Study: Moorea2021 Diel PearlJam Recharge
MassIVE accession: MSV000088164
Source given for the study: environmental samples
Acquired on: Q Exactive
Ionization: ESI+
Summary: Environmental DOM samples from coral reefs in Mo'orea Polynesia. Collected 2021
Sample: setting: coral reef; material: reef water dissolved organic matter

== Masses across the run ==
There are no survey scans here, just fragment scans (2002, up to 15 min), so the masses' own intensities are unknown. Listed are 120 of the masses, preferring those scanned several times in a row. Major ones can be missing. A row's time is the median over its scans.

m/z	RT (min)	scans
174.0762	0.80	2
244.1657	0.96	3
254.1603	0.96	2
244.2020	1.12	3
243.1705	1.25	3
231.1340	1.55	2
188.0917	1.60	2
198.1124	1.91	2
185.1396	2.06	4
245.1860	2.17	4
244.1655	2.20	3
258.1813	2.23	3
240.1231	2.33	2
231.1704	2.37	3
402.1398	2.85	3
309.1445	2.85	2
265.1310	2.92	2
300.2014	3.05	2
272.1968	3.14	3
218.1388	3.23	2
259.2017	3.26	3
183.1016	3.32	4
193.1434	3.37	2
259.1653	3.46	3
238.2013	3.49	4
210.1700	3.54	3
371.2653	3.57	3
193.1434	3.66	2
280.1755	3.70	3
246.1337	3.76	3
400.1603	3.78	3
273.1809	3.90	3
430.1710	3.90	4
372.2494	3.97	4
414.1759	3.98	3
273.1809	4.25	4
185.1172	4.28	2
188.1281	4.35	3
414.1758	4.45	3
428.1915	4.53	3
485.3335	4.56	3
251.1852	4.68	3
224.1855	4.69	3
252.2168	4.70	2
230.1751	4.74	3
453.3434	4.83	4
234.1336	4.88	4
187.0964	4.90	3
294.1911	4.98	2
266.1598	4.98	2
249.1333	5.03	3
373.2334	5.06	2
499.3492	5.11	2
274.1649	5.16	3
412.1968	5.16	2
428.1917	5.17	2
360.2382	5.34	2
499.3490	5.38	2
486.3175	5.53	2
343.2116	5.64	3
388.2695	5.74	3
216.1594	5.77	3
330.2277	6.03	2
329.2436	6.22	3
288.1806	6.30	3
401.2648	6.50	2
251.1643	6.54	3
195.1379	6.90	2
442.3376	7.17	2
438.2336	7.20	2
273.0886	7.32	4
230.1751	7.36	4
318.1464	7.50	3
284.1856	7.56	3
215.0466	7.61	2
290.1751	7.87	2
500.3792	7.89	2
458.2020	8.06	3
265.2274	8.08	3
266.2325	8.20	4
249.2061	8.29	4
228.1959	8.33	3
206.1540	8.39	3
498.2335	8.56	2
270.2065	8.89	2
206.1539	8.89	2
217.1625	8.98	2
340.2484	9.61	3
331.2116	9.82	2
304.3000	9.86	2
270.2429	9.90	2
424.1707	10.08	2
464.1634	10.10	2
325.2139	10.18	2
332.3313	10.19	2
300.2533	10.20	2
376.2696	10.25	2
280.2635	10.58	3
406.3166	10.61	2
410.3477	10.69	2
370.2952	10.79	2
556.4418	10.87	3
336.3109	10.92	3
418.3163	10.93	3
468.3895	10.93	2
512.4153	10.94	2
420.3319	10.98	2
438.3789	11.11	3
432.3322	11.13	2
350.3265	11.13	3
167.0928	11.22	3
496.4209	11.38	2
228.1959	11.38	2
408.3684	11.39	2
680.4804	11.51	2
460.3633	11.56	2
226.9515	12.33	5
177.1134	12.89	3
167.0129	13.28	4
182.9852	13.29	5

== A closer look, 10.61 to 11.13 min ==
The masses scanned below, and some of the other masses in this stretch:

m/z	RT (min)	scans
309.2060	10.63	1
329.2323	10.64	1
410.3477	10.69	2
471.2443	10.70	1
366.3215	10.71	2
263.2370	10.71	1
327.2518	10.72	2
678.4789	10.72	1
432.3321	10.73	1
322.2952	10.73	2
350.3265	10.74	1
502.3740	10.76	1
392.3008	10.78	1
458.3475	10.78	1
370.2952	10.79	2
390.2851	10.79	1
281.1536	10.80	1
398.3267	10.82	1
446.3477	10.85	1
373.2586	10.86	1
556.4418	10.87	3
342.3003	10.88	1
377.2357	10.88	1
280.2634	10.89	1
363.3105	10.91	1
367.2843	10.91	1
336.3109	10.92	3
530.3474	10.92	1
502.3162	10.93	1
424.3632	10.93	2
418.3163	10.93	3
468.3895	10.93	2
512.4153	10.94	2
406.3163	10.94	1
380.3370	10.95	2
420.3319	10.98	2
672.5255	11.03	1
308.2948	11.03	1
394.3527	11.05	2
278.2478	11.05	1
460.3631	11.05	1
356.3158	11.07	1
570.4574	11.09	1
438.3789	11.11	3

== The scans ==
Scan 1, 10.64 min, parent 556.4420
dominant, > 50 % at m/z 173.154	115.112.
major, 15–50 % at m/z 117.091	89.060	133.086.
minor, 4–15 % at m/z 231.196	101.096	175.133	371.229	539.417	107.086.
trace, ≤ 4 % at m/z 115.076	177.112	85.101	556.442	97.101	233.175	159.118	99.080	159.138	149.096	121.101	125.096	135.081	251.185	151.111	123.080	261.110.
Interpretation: Likely formula C28H58O9 ([M+NH4]+, ion C28H62NO9+). Likely class: Organooxygen compounds.
Annotated peaks:
- 89.060: C4H9O2+
- 101.096: C6H13O+
- 107.086: C8H11+
- 115.112: C7H15O+
- 117.091: C6H13O2+
- 133.086: C6H13O3+
- 173.154: C10H21O2+
- 175.133: C9H19O3+
- 231.196: C13H27O3+
- 371.229: C16H35O9+
- 539.417: C28H59O9+
- 556.442: C28H62NO9+ (precursor)
Possible structures for C28H58O9 [M+NH4]+ (probability):
- CCCCOCC(C)OCC(C)OCC(C)OCC(C)OCC(C)OCC(C)OCC(C)OCC(C)O: 0.26
- CCCCOC(C)COC(C)COC(C)COC(C)COC(C)COC(C)COC(C)COC(C)CO: 0.06
- something else: 0.68

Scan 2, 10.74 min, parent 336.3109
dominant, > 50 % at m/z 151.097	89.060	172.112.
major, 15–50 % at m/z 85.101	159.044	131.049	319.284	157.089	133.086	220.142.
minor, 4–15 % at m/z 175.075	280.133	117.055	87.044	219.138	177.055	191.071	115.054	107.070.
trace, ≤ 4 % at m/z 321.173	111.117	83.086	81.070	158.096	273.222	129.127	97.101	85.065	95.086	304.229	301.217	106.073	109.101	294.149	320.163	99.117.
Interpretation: [M+NH4]+ of C18H38O4; probably Triethylene Glycol Monododecyl Ether, CCCCCCCCCCCCOCCOCCOCCO or a near isomer. Likely class: Organooxygen compounds.
Annotated peaks:
- 85.101: C6H13+
- 87.044: C4H7O2+
- 107.070: C4H11O3+
- 117.055: C5H9O3+
- 151.097: C6H15O4+
- 319.284: C18H39O4+
Possible structures for C18H38O4 [M+NH4]+ (probability):
- Triethylene Glycol Monododecyl Ether, CCCCCCCCCCCCOCCOCCOCCO: 0.28
- something else: 0.72

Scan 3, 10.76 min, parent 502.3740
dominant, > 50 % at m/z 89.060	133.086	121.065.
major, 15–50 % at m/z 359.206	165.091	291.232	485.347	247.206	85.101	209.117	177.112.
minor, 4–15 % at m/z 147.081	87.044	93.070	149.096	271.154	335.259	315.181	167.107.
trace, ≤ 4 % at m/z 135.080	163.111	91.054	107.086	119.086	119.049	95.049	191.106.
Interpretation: Likely formula C27H48O7 ([M+NH4]+, ion C27H52NO7+). Likely class: Benzene and substituted derivatives.
Annotated peaks:
- 85.101: C6H13+
- 87.044: C4H7O2+
- 93.070: C7H9+
- 121.065: C8H9O+
- 147.081: C10H11O+
- 149.096: C10H13O+
- 165.091: C10H13O2+
- 167.107: C10H15O2+
- 209.117: C12H17O3+
- 247.206: C17H27O+
- 271.154: C14H23O5+
- 315.181: C16H27O6+
- 359.206: C18H31O7+
- 485.347: C27H49O7+
Possible structures for C27H48O7 [M+NH4]+ (probability):
- CCCCCCC(C)(C)c1ccc(OCCOCCOCCOCCOCCOCCO)cc1: 0.21
- CCCCCCCCCc1ccc(OCCOCCOCCOCCOCCOCCO)cc1: 0.14
- something else: 0.65

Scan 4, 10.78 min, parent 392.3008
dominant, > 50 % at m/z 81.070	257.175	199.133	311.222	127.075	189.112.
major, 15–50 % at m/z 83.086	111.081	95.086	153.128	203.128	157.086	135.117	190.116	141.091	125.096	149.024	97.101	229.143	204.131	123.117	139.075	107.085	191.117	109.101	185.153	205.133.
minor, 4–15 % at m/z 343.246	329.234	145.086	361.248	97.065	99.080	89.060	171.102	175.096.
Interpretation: Likely formula C20H38O6 ([M+NH4]+, ion C20H42NO6+). Likely class: Fatty Acyls.
Annotated peaks:
- 81.070: C6H9+
- 83.086: C6H11+
- 89.060: C4H9O2+
- 95.086: C7H11+
- 97.065: C6H9O+
- 97.101: C7H13+
- 99.080: C6H11O+
- 107.085: C8H11+
- 109.101: C8H13+
- 111.081: C7H11O+
- 123.117: C9H15+
- 125.096: C8H13O+
- 127.075: C7H11O2+
- 135.117: C10H15+
- 139.075: C8H11O2+
- 141.091: C8H13O2+
- 145.086: C7H13O3+
- 153.128: C10H17O+
- 157.086: C8H13O3+
- 171.102: C9H15O3+
- 175.096: C8H15O4+
- 185.153: C11H21O2+
- 189.112: C9H17O4+
- 199.133: C11H19O3+
- 203.128: C10H19O4+
- 311.222: C18H31O4+

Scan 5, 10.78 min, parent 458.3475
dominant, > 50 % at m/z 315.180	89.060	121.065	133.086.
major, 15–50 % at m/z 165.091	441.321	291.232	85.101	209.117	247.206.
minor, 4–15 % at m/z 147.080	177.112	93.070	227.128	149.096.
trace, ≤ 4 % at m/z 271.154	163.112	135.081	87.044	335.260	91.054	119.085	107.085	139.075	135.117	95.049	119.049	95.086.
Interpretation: Likely formula C25H44O6 ([M+NH4]+, ion C25H48NO6+). Likely class: Benzene and substituted derivatives.
Annotated peaks:
- 85.101: C6H13+
- 93.070: C7H9+
- 121.065: C8H9O+
- 147.080: C10H11O+
- 149.096: C10H13O+
- 165.091: C10H13O2+
- 209.117: C12H17O3+
- 227.128: C12H19O4+
- 247.206: C17H27O+
- 315.180: C16H27O6+
- 441.321: C25H45O6+
Possible structures for C25H44O6 [M+NH4]+ (probability):
- CCCCCCC(C)(C)c1ccc(OCCOCCOCCOCCOCCO)cc1: 0.28
- CCCCCCCCCc1ccc(OCCOCCOCCOCCOCCO)cc1: 0.14
- something else: 0.58

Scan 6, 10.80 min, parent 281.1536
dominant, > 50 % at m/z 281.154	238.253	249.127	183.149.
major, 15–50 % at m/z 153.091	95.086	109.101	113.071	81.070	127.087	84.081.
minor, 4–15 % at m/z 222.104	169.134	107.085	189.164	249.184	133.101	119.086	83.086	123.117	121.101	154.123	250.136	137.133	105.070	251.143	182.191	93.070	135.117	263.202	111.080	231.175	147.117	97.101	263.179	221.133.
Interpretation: Mass differences fit CH4O to 249.127. Fragments with one fitting formula: 147.117 C11H15+, 135.117 C10H15+, 133.101 C10H13+, 123.117 C9H15+, 121.101 C9H13+, 119.086 C9H11+, 111.080 C7H11O+, 109.101 C8H13+, 107.085 C8H11+, 105.070 C8H9+, 97.101 C7H13+, 95.086 C7H11+, 93.070 C7H9+, 84.081 C5H10N+, 83.086 C6H11+, 81.070 C6H9+. Commonly read as 84.081 (lysine or pipecolate immonium), though other structures fit.

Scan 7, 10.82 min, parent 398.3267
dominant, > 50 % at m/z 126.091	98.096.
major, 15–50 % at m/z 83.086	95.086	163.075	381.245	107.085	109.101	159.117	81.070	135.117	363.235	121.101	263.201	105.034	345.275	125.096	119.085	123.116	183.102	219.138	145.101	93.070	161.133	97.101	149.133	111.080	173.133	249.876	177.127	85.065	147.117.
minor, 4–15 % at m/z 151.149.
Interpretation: Best ion formula, uncertain: C23H44NO4+.
Annotated peaks:
- 81.070: C6H9+
- 83.086: C6H11+
- 85.065: C5H9O+
- 93.070: C7H9+
- 95.086: C7H11+
- 97.101: C7H13+
- 98.096: C6H12N+
- 105.034: C7H5O+
- 107.085: C8H11+
- 109.101: C8H13+
- 111.080: C7H11O+
- 119.085: C9H11+
- 121.101: C9H13+
- 123.116: C9H15+
- 125.096: C8H13O+
- 126.091: C7H12NO+
- 135.117: C10H15+
- 145.101: C11H13+
- 147.117: C11H15+
- 149.133: C11H17+
- 151.149: C11H19+
- 159.117: C12H15+
- 161.133: C12H17+
- 163.075: C10H11O2+
- 173.133: C13H17+
- 177.127: C12H17O+
- 183.102: C10H15O3+

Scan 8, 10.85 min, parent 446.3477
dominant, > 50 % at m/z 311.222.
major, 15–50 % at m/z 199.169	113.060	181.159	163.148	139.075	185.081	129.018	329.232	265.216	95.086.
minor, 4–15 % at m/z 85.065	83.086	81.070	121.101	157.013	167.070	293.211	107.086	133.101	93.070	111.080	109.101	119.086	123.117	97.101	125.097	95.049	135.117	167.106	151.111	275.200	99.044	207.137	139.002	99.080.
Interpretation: Likely formula C24H44O6 ([M+NH4]+, ion C24H48NO6+). A better scan would help confirm this.
Annotated peaks:
- 81.070: C6H9+
- 83.086: C6H11+
- 85.065: C5H9O+
- 93.070: C7H9+
- 95.049: C6H7O+
- 95.086: C7H11+
- 97.101: C7H13+
- 99.044: C5H7O2+
- 99.080: C6H11O+
- 107.086: C8H11+
- 109.101: C8H13+
- 111.080: C7H11O+
- 113.060: C6H9O2+
- 119.086: C9H11+
- 121.101: C9H13+
- 123.117: C9H15+
- 125.097: C8H13O+
- 129.018: C5H5O4+
- 133.101: C10H13+
- 135.117: C10H15+
- 139.075: C8H11O2+
- 151.111: C10H15O+
- 157.013: C6H5O5+
- 163.148: C12H19+
- 167.070: C9H11O3+
- 167.106: C10H15O2+
- 181.159: C12H21O+
- 185.081: C9H13O4+
- 199.169: C12H23O2+
- 207.137: C13H19O2+
- 329.232: C18H33O5+

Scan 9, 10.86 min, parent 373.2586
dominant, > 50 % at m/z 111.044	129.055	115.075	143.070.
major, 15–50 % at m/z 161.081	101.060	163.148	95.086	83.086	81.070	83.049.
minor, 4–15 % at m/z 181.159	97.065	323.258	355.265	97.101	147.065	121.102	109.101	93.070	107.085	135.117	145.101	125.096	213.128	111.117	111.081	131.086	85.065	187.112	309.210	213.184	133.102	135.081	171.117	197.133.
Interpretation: Likely formula C20H36O6 ([M+H]+, ion C20H37O6+). Likely class: Fatty Acyls.
Annotated peaks:
- 81.070: C6H9+
- 83.049: C5H7O+
- 83.086: C6H11+
- 85.065: C5H9O+
- 93.070: C7H9+
- 95.086: C7H11+
- 97.065: C6H9O+
- 97.101: C7H13+
- 101.060: C5H9O2+
- 107.085: C8H11+
- 109.101: C8H13+
- 111.044: C6H7O2+
- 111.081: C7H11O+
- 111.117: C8H15+
- 115.075: C6H11O2+
- 121.102: C9H13+
- 125.096: C8H13O+
- 129.055: C6H9O3+
- 131.086: C10H11+
- 133.102: C10H13+
- 135.081: C9H11O+
- 135.117: C10H15+
- 143.070: C7H11O3+
- 145.101: C11H13+
- 147.065: C6H11O4+
- 161.081: C7H13O4+
- 163.148: C12H19+
- 171.117: C13H15+
- 181.159: C12H21O+
- 187.112: C13H15O+
- 197.133: C15H17+
- 213.184: C13H25O2+

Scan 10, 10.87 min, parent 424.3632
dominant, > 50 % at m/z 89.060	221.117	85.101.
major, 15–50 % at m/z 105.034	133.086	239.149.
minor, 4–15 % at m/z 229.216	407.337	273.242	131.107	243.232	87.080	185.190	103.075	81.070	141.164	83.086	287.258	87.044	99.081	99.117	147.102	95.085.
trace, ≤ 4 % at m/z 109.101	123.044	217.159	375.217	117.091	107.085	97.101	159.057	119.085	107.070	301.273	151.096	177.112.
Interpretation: Tentatively Laureth-5, CCCCCCCCCCCCOCCOCCOCCOCCOCCO or a related isomer (C22H46O6, [M+NH4]+). Likely class: Organooxygen compounds.
Annotated peaks:
- 81.070: C6H9+
- 83.086: C6H11+
- 85.101: C6H13+
- 87.044: C4H7O2+
- 87.080: C5H11O+
- 95.085: C7H11+
- 99.081: C6H11O+
- 99.117: C7H15+
- 103.075: C5H11O2+
- 105.034: C7H5O+
- 131.107: C7H15O2+
- 141.164: C10H21+
- 147.102: C7H15O3+
- 185.190: C12H25O+
- 229.216: C14H29O2+
- 239.149: C10H23O6+
- 407.337: C22H47O6+

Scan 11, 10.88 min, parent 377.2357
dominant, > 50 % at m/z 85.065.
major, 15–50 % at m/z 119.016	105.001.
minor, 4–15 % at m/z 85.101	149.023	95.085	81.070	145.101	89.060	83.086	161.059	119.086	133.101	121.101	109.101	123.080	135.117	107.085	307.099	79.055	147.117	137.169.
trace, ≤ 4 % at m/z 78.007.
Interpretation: Likely formula C19H36O5S ([M+H]+, ion C19H37O5S+). Likely class: Carboxylic acids and derivatives. A better scan would help confirm this.
Annotated peaks:
- 79.055: C6H7+
- 81.070: C6H9+
- 83.086: C6H11+
- 85.065: C5H9O+
- 85.101: C6H13+
- 95.085: C7H11+
- 105.001: C3H5O2S+
- 107.085: C8H11+
- 109.101: C8H13+
- 119.016: C4H7O2S+
- 119.086: C9H11+
- 121.101: C9H13+
- 123.080: C8H11O+
- 133.101: C10H13+
- 135.117: C10H15+
- 145.101: C11H13+
- 147.117: C11H15+
- 161.059: C10H9O2+

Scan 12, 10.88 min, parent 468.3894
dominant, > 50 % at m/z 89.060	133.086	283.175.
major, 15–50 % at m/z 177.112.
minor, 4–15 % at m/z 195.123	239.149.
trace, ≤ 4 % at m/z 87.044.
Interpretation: Likely formula C24H50O7 ([M+NH4]+, ion C24H54NO7+). Likely class: Organooxygen compounds.
Annotated peaks:
- 195.123: C8H19O5+
- 239.149: C10H23O6+
- 283.175: C12H27O7+
Possible structures for C24H50O7 [M+NH4]+ (probability):
- Hexaethylene glycol monododecyl ether, CCCCCCCCCCCCOCCOCCOCCOCCOCCOCCO: 0.38
- CCCCCCCCCCC(C)OCCOCCOCCOCCOCCOCCO (in silico): 0.05
- something else: 0.57

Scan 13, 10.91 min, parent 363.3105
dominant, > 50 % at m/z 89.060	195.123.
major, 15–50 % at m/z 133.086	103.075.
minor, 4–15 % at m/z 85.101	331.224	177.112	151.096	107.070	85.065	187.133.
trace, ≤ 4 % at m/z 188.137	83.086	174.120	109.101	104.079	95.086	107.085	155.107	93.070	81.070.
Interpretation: Tentatively 3,6,9,12-Tetraoxatetracosan-1-ol, CCCCCCCCCCCCOCCOCCOCCOCCO or a related isomer (C20H42O5, [M+H]+). Likely class: Organooxygen compounds.
Annotated peaks:
- 85.065: C5H9O+
- 85.101: C6H13+
- 103.075: C5H11O2+
- 107.070: C4H11O3+
- 151.096: C6H15O4+
- 187.133: C10H19O3+
- 195.123: C8H19O5+
Possible structures for C20H42O5 [M+H]+ (probability):
- 3,6,9,12-Tetraoxatetracosan-1-ol, CCCCCCCCCCCCOCCOCCOCCOCCO: 0.29
- 2-[2-[2-[2-(3-methylundecoxy)ethoxy]ethoxy]ethoxy]ethanol, CCCCCCCCC(C)CCOCCOCCOCCOCCO: 0.03
- something else: 0.68

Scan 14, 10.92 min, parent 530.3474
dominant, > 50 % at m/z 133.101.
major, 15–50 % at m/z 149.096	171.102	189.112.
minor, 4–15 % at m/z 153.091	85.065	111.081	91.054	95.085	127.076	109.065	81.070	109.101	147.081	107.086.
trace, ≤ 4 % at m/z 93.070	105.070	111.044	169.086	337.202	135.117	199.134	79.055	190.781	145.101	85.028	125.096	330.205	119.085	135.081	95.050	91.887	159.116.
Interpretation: Ion formula C31H48NO6+; adduct and structure open. Likely class: Benzene and substituted derivatives.
Annotated peaks:
- 81.070: C6H9+
- 85.065: C5H9O+
- 91.054: C7H7+
- 95.085: C7H11+
- 107.086: C8H11+
- 109.065: C7H9O+
- 109.101: C8H13+
- 111.081: C7H11O+
- 127.076: C7H11O2+
- 133.101: C10H13+
- 147.081: C10H11O+
- 149.096: C10H13O+
- 153.091: C9H13O2+
- 171.102: C9H15O3+
- 189.112: C9H17O4+

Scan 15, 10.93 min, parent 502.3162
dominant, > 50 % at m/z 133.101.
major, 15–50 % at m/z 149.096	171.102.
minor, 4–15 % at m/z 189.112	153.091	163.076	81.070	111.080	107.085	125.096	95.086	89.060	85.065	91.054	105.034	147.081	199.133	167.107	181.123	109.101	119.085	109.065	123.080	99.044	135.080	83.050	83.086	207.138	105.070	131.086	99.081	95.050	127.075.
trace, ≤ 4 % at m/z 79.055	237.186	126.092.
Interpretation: Ion formula C29H44NO6+; adduct and structure open. Likely class: Benzene and substituted derivatives.
Annotated peaks:
- 81.070: C6H9+
- 83.050: C5H7O+
- 83.086: C6H11+
- 85.065: C5H9O+
- 91.054: C7H7+
- 95.050: C6H7O+
- 95.086: C7H11+
- 99.044: C5H7O2+
- 99.081: C6H11O+
- 105.034: C7H5O+
- 105.070: C8H9+
- 107.085: C8H11+
- 109.065: C7H9O+
- 109.101: C8H13+
- 111.080: C7H11O+
- 119.085: C9H11+
- 123.080: C8H11O+
- 125.096: C8H13O+
- 127.075: C7H11O2+
- 131.086: C10H11+
- 133.101: C10H13+
- 135.080: C9H11O+
- 147.081: C10H11O+
- 149.096: C10H13O+
- 153.091: C9H13O2+
- 163.076: C10H11O2+
- 167.107: C10H15O2+
- 171.102: C9H15O3+
- 181.123: C11H17O2+
- 189.112: C9H17O4+
- 199.133: C11H19O3+
- 207.138: C13H19O2+

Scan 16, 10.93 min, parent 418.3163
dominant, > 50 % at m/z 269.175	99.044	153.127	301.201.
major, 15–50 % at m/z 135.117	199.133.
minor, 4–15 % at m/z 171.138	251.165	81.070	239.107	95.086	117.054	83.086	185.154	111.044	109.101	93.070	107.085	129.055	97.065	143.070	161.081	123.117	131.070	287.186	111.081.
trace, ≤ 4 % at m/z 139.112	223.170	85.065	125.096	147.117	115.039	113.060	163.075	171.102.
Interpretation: Likely formula C22H40O6 ([M+NH4]+, ion C22H44NO6+).
Annotated peaks:
- 81.070: C6H9+
- 83.086: C6H11+
- 93.070: C7H9+
- 95.086: C7H11+
- 97.065: C6H9O+
- 99.044: C5H7O2+
- 107.085: C8H11+
- 109.101: C8H13+
- 111.044: C6H7O2+
- 111.081: C7H11O+
- 117.054: C5H9O3+
- 123.117: C9H15+
- 129.055: C6H9O3+
- 131.070: C6H11O3+
- 135.117: C10H15+
- 143.070: C7H11O3+
- 153.127: C10H17O+
- 161.081: C7H13O4+
- 171.138: C10H19O2+
- 185.154: C11H21O2+
- 199.133: C11H19O3+
- 287.186: C15H27O5+
- 301.201: C16H29O5+

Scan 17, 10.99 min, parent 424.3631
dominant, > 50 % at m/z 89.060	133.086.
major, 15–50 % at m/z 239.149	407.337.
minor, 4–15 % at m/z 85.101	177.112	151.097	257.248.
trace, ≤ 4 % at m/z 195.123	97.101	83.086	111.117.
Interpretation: [M+NH4]+ of C22H46O6; probably Laureth-5, CCCCCCCCCCCCOCCOCCOCCOCCOCCO or a near isomer. Likely class: Organooxygen compounds.
Annotated peaks:
- 85.101: C6H13+
- 151.097: C6H15O4+
- 239.149: C10H23O6+
- 407.337: C22H47O6+

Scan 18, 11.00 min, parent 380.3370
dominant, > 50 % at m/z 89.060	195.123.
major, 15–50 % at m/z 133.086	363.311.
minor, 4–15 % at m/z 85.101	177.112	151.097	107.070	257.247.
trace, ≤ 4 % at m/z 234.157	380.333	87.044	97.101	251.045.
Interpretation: Appears at about the same time as scan 13, and the two masses fit one molecule, C20H42O5, as [M+H]+ there and [M+NH4]+ here. [M+NH4]+ of C20H42O5; probably 3,6,9,12-Tetraoxatetracosan-1-ol, CCCCCCCCCCCCOCCOCCOCCOCCO or a near isomer. Likely class: Organooxygen compounds.
Annotated peaks:
- 85.101: C6H13+
- 107.070: C4H11O3+
- 151.097: C6H15O4+
- 195.123: C8H19O5+
- 363.311: C20H43O5+
- 380.333: C20H46NO5+ (precursor)

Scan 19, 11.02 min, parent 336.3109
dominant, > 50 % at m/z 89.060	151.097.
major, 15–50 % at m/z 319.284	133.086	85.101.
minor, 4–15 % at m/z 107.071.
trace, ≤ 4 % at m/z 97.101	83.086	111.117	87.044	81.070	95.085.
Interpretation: [M+NH4]+ of C18H38O4; probably Triethylene Glycol Monododecyl Ether, CCCCCCCCCCCCOCCOCCOCCO or a near isomer. Likely class: Organooxygen compounds.
Annotated peaks:
- 85.101: C6H13+
- 107.071: C4H11O3+
- 151.097: C6H15O4+
- 319.284: C18H39O4+

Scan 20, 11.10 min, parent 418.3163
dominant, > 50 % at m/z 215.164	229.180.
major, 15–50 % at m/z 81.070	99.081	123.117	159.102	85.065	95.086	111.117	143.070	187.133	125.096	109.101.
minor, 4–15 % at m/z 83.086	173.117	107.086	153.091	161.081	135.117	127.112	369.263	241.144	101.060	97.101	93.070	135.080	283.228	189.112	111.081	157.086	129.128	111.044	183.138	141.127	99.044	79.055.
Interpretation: Likely formula C22H40O6 ([M+NH4]+, ion C22H44NO6+).
Annotated peaks:
- 79.055: C6H7+
- 81.070: C6H9+
- 83.086: C6H11+
- 85.065: C5H9O+
- 93.070: C7H9+
- 95.086: C7H11+
- 97.101: C7H13+
- 99.044: C5H7O2+
- 99.081: C6H11O+
- 101.060: C5H9O2+
- 107.086: C8H11+
- 109.101: C8H13+
- 111.044: C6H7O2+
- 111.081: C7H11O+
- 111.117: C8H15+
- 123.117: C9H15+
- 125.096: C8H13O+
- 127.112: C8H15O+
- 129.128: C8H17O+
- 135.080: C9H11O+
- 135.117: C10H15+
- 141.127: C9H17O+
- 143.070: C7H11O3+
- 153.091: C9H13O2+
- 157.086: C8H13O3+
- 159.102: C8H15O3+
- 161.081: C7H13O4+
- 173.117: C9H17O3+
- 183.138: C11H19O2+
- 187.133: C10H19O3+
- 189.112: C9H17O4+
- 215.164: C12H23O3+
- 229.180: C13H25O3+
- 283.228: C17H31O3+
- 369.263: C21H37O5+

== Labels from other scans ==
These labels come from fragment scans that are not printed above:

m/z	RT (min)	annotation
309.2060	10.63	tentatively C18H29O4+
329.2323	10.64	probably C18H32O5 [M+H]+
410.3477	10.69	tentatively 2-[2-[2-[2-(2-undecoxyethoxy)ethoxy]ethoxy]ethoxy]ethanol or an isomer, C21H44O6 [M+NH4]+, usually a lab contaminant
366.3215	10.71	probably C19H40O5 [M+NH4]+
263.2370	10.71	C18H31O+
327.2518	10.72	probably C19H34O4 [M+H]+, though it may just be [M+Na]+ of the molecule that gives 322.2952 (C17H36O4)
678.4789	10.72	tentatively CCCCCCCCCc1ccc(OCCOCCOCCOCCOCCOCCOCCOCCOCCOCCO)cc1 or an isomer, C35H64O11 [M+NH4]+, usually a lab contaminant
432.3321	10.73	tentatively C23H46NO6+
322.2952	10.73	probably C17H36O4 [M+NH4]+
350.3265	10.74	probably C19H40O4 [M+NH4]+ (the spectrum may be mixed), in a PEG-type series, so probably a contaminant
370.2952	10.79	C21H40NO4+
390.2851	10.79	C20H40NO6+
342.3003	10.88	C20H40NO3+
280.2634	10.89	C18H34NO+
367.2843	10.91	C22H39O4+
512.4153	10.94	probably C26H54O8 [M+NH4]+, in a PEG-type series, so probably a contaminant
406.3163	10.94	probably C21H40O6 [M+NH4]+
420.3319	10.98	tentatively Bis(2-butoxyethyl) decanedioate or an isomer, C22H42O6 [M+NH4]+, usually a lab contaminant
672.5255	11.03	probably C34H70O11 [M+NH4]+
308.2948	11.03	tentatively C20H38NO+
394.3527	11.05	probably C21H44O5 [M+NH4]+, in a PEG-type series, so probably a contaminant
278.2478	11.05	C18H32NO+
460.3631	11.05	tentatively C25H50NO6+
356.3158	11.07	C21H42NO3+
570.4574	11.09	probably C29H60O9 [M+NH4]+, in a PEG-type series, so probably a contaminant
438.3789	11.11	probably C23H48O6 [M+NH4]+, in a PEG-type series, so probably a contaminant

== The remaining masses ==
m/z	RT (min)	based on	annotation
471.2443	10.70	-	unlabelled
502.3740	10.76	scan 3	probably C27H48O7 [M+NH4]+
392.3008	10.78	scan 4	probably C20H38O6 [M+NH4]+
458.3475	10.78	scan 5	probably C25H44O6 [M+NH4]+
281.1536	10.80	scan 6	unlabelled
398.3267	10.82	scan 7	tentatively C23H44NO4+
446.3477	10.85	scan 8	probably C24H44O6 [M+NH4]+
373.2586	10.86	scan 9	probably C20H36O6 [M+H]+
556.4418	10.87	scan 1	probably C28H58O9 [M+NH4]+, in a PEG-type series, so probably a contaminant
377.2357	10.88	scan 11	probably C19H36O5S [M+H]+
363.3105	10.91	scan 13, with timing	probably [M+H]+ of the molecule that gives 380.3370 (likely 3,6,9,12-Tetraoxatetracosan-1-ol or an isomer), usually a lab contaminant
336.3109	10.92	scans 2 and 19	likely Triethylene Glycol Monododecyl Ether or an isomer, C18H38O4 [M+NH4]+, usually a lab contaminant
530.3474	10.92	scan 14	C31H48NO6+
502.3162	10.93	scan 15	C29H44NO6+
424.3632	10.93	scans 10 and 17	likely Laureth-5 or an isomer, C22H46O6 [M+NH4]+, usually a lab contaminant
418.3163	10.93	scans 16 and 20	probably C22H40O6 [M+NH4]+
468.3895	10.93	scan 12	probably C24H50O7 [M+NH4]+, in a PEG-type series, so probably a contaminant
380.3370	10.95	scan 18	likely 3,6,9,12-Tetraoxatetracosan-1-ol or an isomer, C20H42O5 [M+NH4]+, usually a lab contaminant

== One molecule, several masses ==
- At 10.95 min, 2 masses probably come from one molecule, likely 3,6,9,12-Tetraoxatetracosan-1-ol or an isomer (C20H42O5), usually a lab contaminant: 380.3370 [M+NH4]+ and 363.3105 [M+H]+.